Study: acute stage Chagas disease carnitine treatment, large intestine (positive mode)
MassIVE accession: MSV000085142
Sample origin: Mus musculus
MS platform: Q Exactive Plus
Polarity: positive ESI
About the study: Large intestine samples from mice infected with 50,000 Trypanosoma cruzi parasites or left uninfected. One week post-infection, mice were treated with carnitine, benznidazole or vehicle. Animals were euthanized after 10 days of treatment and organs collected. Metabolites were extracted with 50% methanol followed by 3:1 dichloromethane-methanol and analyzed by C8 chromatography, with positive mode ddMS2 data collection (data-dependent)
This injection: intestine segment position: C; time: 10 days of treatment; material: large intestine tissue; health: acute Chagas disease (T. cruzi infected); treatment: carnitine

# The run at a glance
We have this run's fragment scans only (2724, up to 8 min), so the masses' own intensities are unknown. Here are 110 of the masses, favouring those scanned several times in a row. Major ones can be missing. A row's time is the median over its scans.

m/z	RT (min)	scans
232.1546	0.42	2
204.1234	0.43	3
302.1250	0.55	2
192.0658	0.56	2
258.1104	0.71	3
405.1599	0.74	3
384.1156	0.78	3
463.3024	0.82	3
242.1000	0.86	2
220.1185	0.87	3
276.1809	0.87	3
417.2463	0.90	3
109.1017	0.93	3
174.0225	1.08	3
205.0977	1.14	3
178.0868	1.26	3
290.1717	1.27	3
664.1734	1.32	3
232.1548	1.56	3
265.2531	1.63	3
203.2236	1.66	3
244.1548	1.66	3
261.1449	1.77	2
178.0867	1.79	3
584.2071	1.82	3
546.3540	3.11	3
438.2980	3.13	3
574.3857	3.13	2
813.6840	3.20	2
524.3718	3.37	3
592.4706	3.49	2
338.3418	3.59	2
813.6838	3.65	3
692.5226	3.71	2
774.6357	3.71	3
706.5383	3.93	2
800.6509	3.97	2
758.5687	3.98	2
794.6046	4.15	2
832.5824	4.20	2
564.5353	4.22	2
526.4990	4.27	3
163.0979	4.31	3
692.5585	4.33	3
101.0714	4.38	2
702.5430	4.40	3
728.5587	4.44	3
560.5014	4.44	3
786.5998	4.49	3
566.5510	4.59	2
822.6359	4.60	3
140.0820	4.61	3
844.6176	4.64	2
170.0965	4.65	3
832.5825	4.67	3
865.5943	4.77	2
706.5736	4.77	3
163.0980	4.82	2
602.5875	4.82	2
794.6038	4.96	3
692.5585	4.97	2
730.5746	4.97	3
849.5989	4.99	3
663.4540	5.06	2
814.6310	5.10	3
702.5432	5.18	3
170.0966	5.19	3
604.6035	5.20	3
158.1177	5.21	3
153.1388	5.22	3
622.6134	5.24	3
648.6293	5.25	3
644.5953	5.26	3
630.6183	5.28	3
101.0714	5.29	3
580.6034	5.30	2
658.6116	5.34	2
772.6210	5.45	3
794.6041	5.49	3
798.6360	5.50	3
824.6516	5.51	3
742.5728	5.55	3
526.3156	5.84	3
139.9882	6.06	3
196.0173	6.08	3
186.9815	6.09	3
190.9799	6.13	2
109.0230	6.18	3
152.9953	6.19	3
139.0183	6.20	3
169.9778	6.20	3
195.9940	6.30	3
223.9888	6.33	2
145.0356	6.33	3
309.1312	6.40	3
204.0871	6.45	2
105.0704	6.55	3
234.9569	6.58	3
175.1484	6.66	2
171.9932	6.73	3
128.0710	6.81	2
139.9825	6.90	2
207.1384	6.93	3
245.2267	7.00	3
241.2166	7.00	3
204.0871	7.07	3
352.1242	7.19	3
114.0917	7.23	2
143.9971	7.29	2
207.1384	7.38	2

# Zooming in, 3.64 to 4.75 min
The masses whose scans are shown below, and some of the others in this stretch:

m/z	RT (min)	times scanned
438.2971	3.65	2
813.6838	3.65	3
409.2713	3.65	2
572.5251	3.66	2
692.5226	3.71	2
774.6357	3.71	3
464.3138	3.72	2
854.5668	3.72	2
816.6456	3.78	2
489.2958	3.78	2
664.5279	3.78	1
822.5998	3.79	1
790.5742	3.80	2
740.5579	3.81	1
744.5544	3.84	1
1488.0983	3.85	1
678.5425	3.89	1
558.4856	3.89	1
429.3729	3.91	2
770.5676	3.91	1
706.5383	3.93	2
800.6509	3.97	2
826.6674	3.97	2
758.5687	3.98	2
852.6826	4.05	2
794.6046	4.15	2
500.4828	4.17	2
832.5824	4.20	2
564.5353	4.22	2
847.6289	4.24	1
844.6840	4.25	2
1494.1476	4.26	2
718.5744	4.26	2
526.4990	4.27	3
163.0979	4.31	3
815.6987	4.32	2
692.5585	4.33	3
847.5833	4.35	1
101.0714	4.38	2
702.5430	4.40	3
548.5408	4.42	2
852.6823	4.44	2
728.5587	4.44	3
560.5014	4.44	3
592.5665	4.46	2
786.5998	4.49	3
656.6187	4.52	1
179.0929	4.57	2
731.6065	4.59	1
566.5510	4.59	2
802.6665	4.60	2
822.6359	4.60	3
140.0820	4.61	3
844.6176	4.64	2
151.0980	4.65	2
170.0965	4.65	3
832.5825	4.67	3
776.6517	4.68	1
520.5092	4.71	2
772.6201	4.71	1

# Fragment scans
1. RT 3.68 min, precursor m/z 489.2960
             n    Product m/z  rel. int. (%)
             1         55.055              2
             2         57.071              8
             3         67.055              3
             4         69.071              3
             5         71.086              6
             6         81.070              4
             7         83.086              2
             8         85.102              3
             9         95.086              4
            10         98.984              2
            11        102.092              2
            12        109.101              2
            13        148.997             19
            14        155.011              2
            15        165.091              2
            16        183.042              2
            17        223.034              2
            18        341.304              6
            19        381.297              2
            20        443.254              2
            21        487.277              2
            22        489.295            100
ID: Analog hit: LPA 18:0 | [M+Na]+ | delta +28.0313 | +C2H4. 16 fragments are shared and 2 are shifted. Ion C23H47NaO7P+, neutral C23H47O7P. The formula is firmer than the structure.
Peak assignments:
  55.055 C4H7+
  57.071 C4H9+
  67.055 C5H7+
  69.071 C5H9+
  71.086 C5H11+
  81.070 C6H9+
  83.086 C6H11+
  85.102 C6H13+
  95.086 C7H11+
  109.101 C8H13+
  148.997 C2H7NaO4P+
  223.034 C5H13NaO6P+
  341.304 C21H41O3+
  381.297 C21H42NaO4+
  443.254 C21H41NaO6P+
  489.295 precursor

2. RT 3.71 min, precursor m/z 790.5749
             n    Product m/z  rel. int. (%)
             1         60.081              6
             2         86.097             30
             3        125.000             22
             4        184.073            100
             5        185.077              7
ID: Lipid: PC O-38:7 (C46H80NO7P, [M+H]+).
Peak assignments:
  60.081 C3H10N+
  86.097 C5H12N+
  125.000 C2H6O4P+
  184.073 C5H15NO4P+

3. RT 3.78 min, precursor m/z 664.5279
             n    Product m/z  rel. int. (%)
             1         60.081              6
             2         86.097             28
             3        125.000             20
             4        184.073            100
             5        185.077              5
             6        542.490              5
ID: Level 3: PC O-28:0 | C36H74NO7P | [M+H]+.
Peak assignments:
  60.081 C3H10N+
  86.097 C5H12N+
  125.000 C2H6O4P+
  184.073 C5H15NO4P+

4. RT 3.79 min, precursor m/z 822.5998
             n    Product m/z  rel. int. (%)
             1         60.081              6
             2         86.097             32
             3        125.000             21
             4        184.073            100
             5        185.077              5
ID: Ion formula C47H85NO8P+; adduct and structure open. Class: Glycerophospholipids.
Peak assignments:
  60.081 C3H10N+
  86.097 C5H12N+
  125.000 C2H6O4P+
  184.073 C5H15NO4P+

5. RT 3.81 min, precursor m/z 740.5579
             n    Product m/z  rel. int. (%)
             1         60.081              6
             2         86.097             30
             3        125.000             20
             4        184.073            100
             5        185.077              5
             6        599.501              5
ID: [M+H]+ of PC O-34:4, C42H78NO7P (rule-based lipid annotation).
Peak assignments:
  60.081 C3H10N+
  86.097 C5H12N+
  125.000 C2H6O4P+
  184.073 C5H15NO4P+

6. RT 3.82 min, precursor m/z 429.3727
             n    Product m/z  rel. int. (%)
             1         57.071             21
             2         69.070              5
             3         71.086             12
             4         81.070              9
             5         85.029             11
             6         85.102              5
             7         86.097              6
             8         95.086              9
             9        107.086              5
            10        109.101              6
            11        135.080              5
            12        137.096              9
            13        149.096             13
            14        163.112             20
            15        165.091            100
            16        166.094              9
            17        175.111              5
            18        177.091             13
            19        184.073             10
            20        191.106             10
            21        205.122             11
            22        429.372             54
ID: Ion formula C29H49O2+; adduct and structure open. Class: Prenol lipids.
Peak assignments:
  57.071 C4H9+
  69.070 C5H9+
  71.086 C5H11+
  81.070 C6H9+
  85.029 C4H5O2+
  85.102 C6H13+
  95.086 C7H11+
  107.086 C8H11+
  109.101 C8H13+
  135.080 C9H11O+
  137.096 C9H13O+
  149.096 C10H13O+
  163.112 C11H15O+
  165.091 C10H13O2+
  175.111 C12H15O+
  177.091 C11H13O2+
  191.106 C12H15O2+
  205.122 C13H17O2+
  429.372 precursor
Structure candidates for C29H48O2 [M+H]+, most likely first:
  26% Cc1c(C)c2c(c(C)c1O)CCC(C)(C=CCC(C)CCCC(C)CCCC(C)C)O2
  74% none of these

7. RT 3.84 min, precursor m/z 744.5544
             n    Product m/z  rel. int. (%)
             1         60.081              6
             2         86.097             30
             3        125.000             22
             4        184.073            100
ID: Ion formula C41H79NO8P+; adduct and structure open. Class: Glycerophospholipids.
Peak assignments:
  60.081 C3H10N+
  86.097 C5H12N+
  125.000 C2H6O4P+
  184.073 C5H15NO4P+

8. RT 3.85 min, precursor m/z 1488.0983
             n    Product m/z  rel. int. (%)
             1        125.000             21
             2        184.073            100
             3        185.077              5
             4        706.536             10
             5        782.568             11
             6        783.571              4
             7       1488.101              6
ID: Best ion formula, uncertain: C82H157N2O16P2+.
Peak assignments:
  125.000 C2H6O4P+
  184.073 C5H15NO4P+
  1488.101 precursor

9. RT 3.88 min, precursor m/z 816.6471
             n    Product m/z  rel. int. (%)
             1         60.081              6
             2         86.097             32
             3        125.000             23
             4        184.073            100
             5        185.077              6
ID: [M+H]+ of PC 38:1, C46H90NO8P (rule-based lipid annotation).
Peak assignments:
  60.081 C3H10N+
  86.097 C5H12N+
  125.000 C2H6O4P+
  184.073 C5H15NO4P+

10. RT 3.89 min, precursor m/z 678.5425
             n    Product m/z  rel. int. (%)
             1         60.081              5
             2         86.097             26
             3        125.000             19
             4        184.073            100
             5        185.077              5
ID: Level 3: PC O-29:0 | C37H76NO7P | [M+H]+.
Peak assignments:
  60.081 C3H10N+
  86.097 C5H12N+
  125.000 C2H6O4P+
  184.073 C5H15NO4P+

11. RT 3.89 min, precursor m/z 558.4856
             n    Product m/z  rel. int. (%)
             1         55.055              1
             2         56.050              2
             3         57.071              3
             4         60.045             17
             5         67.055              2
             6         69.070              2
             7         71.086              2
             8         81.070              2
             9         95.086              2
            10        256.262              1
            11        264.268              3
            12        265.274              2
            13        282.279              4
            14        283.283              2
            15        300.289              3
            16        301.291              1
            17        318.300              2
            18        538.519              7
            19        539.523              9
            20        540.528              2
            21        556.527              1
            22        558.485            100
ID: Lipid Cer 34:2;O2 (C34H65NO3, [M+Na]+); chains and positions are not fixed. This ion alone may not settle the call.
Peak assignments:
  55.055 C4H7+
  56.050 C3H6N+
  57.071 C4H9+
  60.045 C2H6NO+
  67.055 C5H7+
  69.070 C5H9+
  71.086 C5H11+
  81.070 C6H9+
  95.086 C7H11+
  282.279 C18H36NO+
  300.289 C18H38NO2+
  318.300 C18H40NO3+
  558.485 precursor

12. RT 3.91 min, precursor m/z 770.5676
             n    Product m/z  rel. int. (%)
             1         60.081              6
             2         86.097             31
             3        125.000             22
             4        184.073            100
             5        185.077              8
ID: Ion formula C43H81NO8P+; adduct and structure open. Class: Glycerophospholipids.
Peak assignments:
  60.081 C3H10N+
  86.097 C5H12N+
  125.000 C2H6O4P+
  184.073 C5H15NO4P+

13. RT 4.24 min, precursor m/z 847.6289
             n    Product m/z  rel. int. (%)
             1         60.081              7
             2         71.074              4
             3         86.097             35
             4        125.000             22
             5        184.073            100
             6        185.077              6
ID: A weak lead: PS 40:1, C46H88NO10P, [M+H]+. What was isolated is the M+1 isotope of that ion.

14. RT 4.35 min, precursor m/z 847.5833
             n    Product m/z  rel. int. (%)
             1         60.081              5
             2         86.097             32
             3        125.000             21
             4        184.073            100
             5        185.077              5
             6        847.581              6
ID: Small ions: 86.097 C5H12N+, 60.081 C3H10N+.

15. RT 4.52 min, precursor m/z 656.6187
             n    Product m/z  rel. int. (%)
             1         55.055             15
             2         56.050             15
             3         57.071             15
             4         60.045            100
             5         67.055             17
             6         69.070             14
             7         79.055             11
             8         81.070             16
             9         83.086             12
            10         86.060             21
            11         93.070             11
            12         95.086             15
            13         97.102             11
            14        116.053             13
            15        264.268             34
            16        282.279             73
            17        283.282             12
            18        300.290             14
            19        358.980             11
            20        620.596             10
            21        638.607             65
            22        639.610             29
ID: A weak lead: Cer 40:0;O4, C40H81NO5, [M+H]+.
Peak assignments:
  55.055 C4H7+
  56.050 C3H6N+
  57.071 C4H9+
  60.045 C2H6NO+
  67.055 C5H7+
  69.070 C5H9+
  79.055 C6H7+
  81.070 C6H9+
  83.086 C6H11+
  86.060 C4H8NO+
  93.070 C7H9+
  95.086 C7H11+
  97.102 C7H13+
  264.268 C18H34N+
  282.279 C18H36NO+
  300.290 C18H38NO2+
  620.596 C40H78NO3+
  638.607 C40H80NO4+

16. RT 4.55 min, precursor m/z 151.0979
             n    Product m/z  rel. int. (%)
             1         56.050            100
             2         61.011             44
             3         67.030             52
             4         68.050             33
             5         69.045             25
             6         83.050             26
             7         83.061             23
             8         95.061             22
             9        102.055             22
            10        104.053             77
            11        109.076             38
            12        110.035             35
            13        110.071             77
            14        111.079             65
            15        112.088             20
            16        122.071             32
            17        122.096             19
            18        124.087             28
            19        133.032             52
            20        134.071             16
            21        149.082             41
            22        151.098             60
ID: Ion formula C7H11N4+; adduct and structure open.
Peak assignments:
  56.050 C3H6N+
  67.030 C3H3N2+
  68.050 C4H6N+
  69.045 C3H5N2+
  83.061 C4H7N2+
  95.061 C5H7N2+
  109.076 C6H9N2+
  110.071 C5H8N3+
  112.088 C5H10N3+
  122.071 C6H8N3+
  124.087 C6H10N3+
  134.071 C7H8N3+
  151.098 precursor

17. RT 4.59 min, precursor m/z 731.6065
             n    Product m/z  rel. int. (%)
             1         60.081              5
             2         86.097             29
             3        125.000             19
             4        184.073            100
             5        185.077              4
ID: Level 3: SM 36:1;O2 | C41H83N2O6P | [M+H]+.
Peak assignments:
  60.081 C3H10N+
  86.097 C5H12N+
  125.000 C2H6O4P+
  184.073 C5H15NO4P+

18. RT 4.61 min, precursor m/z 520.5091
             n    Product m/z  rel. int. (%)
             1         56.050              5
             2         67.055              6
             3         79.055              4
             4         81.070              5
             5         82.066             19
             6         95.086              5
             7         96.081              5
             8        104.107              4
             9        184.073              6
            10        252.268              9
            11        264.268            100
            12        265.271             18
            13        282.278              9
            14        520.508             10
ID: Level 3: Cer 18:1;O2/16:0 | C34H67NO3 | [M+H-H2O]+.
Peak assignments:
  56.050 C3H6N+
  67.055 C5H7+
  79.055 C6H7+
  81.070 C6H9+
  82.066 C5H8N+
  95.086 C7H11+
  96.081 C6H10N+
  252.268 C17H34N+
  264.268 C18H34N+
  282.278 C18H36NO+
  520.508 precursor

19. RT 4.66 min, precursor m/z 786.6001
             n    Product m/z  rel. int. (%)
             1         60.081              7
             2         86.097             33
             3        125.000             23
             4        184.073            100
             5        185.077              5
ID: Fragments are those of a phosphatidylcholine. Mass fits PC 36:2, C44H84NO8P, as [M+H]+.
Peak assignments:
  60.081 C3H10N+
  86.097 C5H12N+
  125.000 C2H6O4P+
  184.073 C5H15NO4P+

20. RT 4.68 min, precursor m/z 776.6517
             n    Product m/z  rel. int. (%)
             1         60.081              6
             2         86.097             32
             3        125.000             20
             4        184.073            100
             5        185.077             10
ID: ether phosphatidylcholine; PC O-36:0; C44H90NO7P; [M+H]+.
Peak assignments:
  60.081 C3H10N+
  86.097 C5H12N+
  125.000 C2H6O4P+
  184.073 C5H15NO4P+

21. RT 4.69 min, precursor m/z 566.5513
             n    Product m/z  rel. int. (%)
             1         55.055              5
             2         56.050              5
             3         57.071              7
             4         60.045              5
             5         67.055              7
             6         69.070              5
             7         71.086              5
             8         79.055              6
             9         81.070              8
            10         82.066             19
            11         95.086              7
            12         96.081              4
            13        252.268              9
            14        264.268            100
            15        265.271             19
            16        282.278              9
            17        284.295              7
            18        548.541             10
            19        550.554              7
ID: Lipid: Cer 18:1;O2/18:0 (C36H71NO3, [M+H]+).
Peak assignments:
  55.055 C4H7+
  56.050 C3H6N+
  57.071 C4H9+
  60.045 C2H6NO+
  67.055 C5H7+
  69.070 C5H9+
  71.086 C5H11+
  79.055 C6H7+
  81.070 C6H9+
  82.066 C5H8N+
  95.086 C7H11+
  96.081 C6H10N+
  252.268 C17H34N+
  264.268 C18H34N+
  284.295 C18H38NO+
  548.541 C36H70NO2+

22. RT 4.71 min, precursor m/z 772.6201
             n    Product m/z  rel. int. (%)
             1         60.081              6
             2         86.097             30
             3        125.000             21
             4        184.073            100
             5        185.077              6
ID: [M+H]+ of PC O-36:2, C44H86NO7P (rule-based lipid annotation).
Peak assignments:
  60.081 C3H10N+
  86.097 C5H12N+
  125.000 C2H6O4P+
  184.073 C5H15NO4P+

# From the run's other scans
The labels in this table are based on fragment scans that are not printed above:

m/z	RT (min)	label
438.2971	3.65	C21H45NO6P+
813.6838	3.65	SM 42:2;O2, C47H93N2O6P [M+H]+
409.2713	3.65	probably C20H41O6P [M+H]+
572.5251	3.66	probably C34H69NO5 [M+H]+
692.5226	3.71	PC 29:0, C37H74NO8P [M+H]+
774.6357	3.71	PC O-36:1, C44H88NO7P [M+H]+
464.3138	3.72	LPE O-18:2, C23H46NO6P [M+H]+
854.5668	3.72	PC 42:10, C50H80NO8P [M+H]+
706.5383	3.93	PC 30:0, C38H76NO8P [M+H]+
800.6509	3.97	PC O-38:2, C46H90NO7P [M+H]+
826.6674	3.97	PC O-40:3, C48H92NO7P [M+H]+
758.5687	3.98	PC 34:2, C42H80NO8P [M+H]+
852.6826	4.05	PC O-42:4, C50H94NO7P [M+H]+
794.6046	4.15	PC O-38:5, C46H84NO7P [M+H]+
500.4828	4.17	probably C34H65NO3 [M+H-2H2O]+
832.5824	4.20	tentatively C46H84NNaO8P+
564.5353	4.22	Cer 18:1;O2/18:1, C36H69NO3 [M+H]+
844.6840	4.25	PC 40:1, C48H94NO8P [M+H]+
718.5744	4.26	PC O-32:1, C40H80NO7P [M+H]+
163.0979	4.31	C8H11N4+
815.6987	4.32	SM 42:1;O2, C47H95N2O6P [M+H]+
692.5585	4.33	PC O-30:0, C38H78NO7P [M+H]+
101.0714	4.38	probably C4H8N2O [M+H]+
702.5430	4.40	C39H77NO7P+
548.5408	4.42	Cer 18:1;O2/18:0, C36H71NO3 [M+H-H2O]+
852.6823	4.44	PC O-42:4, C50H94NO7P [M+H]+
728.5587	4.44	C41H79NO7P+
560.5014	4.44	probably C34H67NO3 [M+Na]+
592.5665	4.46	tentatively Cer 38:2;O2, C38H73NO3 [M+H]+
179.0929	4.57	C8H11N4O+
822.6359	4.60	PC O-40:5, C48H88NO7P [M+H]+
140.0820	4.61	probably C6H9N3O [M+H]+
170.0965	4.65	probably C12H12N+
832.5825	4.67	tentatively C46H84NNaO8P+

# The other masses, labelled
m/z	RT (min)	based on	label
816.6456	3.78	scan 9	PC 38:1, C46H90NO8P [M+H]+
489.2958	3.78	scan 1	probably C23H47O7P [M+Na]+
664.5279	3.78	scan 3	PC O-28:0, C36H74NO7P [M+H]+
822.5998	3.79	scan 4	C47H85NO8P+
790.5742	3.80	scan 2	PC O-38:7, C46H80NO7P [M+H]+
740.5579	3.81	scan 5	PC O-34:4, C42H78NO7P [M+H]+
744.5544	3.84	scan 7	C41H79NO8P+
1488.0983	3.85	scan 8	tentatively C82H157N2O16P2+
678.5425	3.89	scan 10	PC O-29:0, C37H76NO7P [M+H]+
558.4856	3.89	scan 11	likely Cer 34:2;O2, C34H65NO3 [M+Na]+
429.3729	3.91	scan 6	C29H49O2+
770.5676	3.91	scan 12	C43H81NO8P+
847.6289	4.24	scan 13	perhaps an isotope peak of C46H89NO10P+
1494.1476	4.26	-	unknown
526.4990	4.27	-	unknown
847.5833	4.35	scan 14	unknown
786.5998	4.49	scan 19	PC 36:2, C44H84NO8P [M+H]+
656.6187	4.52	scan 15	tentatively Cer 40:0;O4, C40H81NO5 [M+H]+
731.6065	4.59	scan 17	SM 36:1;O2, C41H83N2O6P [M+H]+
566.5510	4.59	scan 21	Cer 18:1;O2/18:0, C36H71NO3 [M+H]+
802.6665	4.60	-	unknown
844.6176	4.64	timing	probably [M+Na]+ of the molecule that gives 822.6359 (PC O-40:5)
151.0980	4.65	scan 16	C7H11N4+
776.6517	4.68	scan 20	PC O-36:0, C44H90NO7P [M+H]+
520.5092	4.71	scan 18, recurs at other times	Cer 18:1;O2/16:0, C34H67NO3 [M+H-H2O]+ (perhaps background, or a peak's tail)
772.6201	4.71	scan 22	PC O-36:2, C44H86NO7P [M+H]+

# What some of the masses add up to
- At 4.60 min, 2 masses probably come from one molecule, PC O-40:5 (C48H88NO7P): 822.6359 [M+H]+ and 844.6176 [M+Na]+.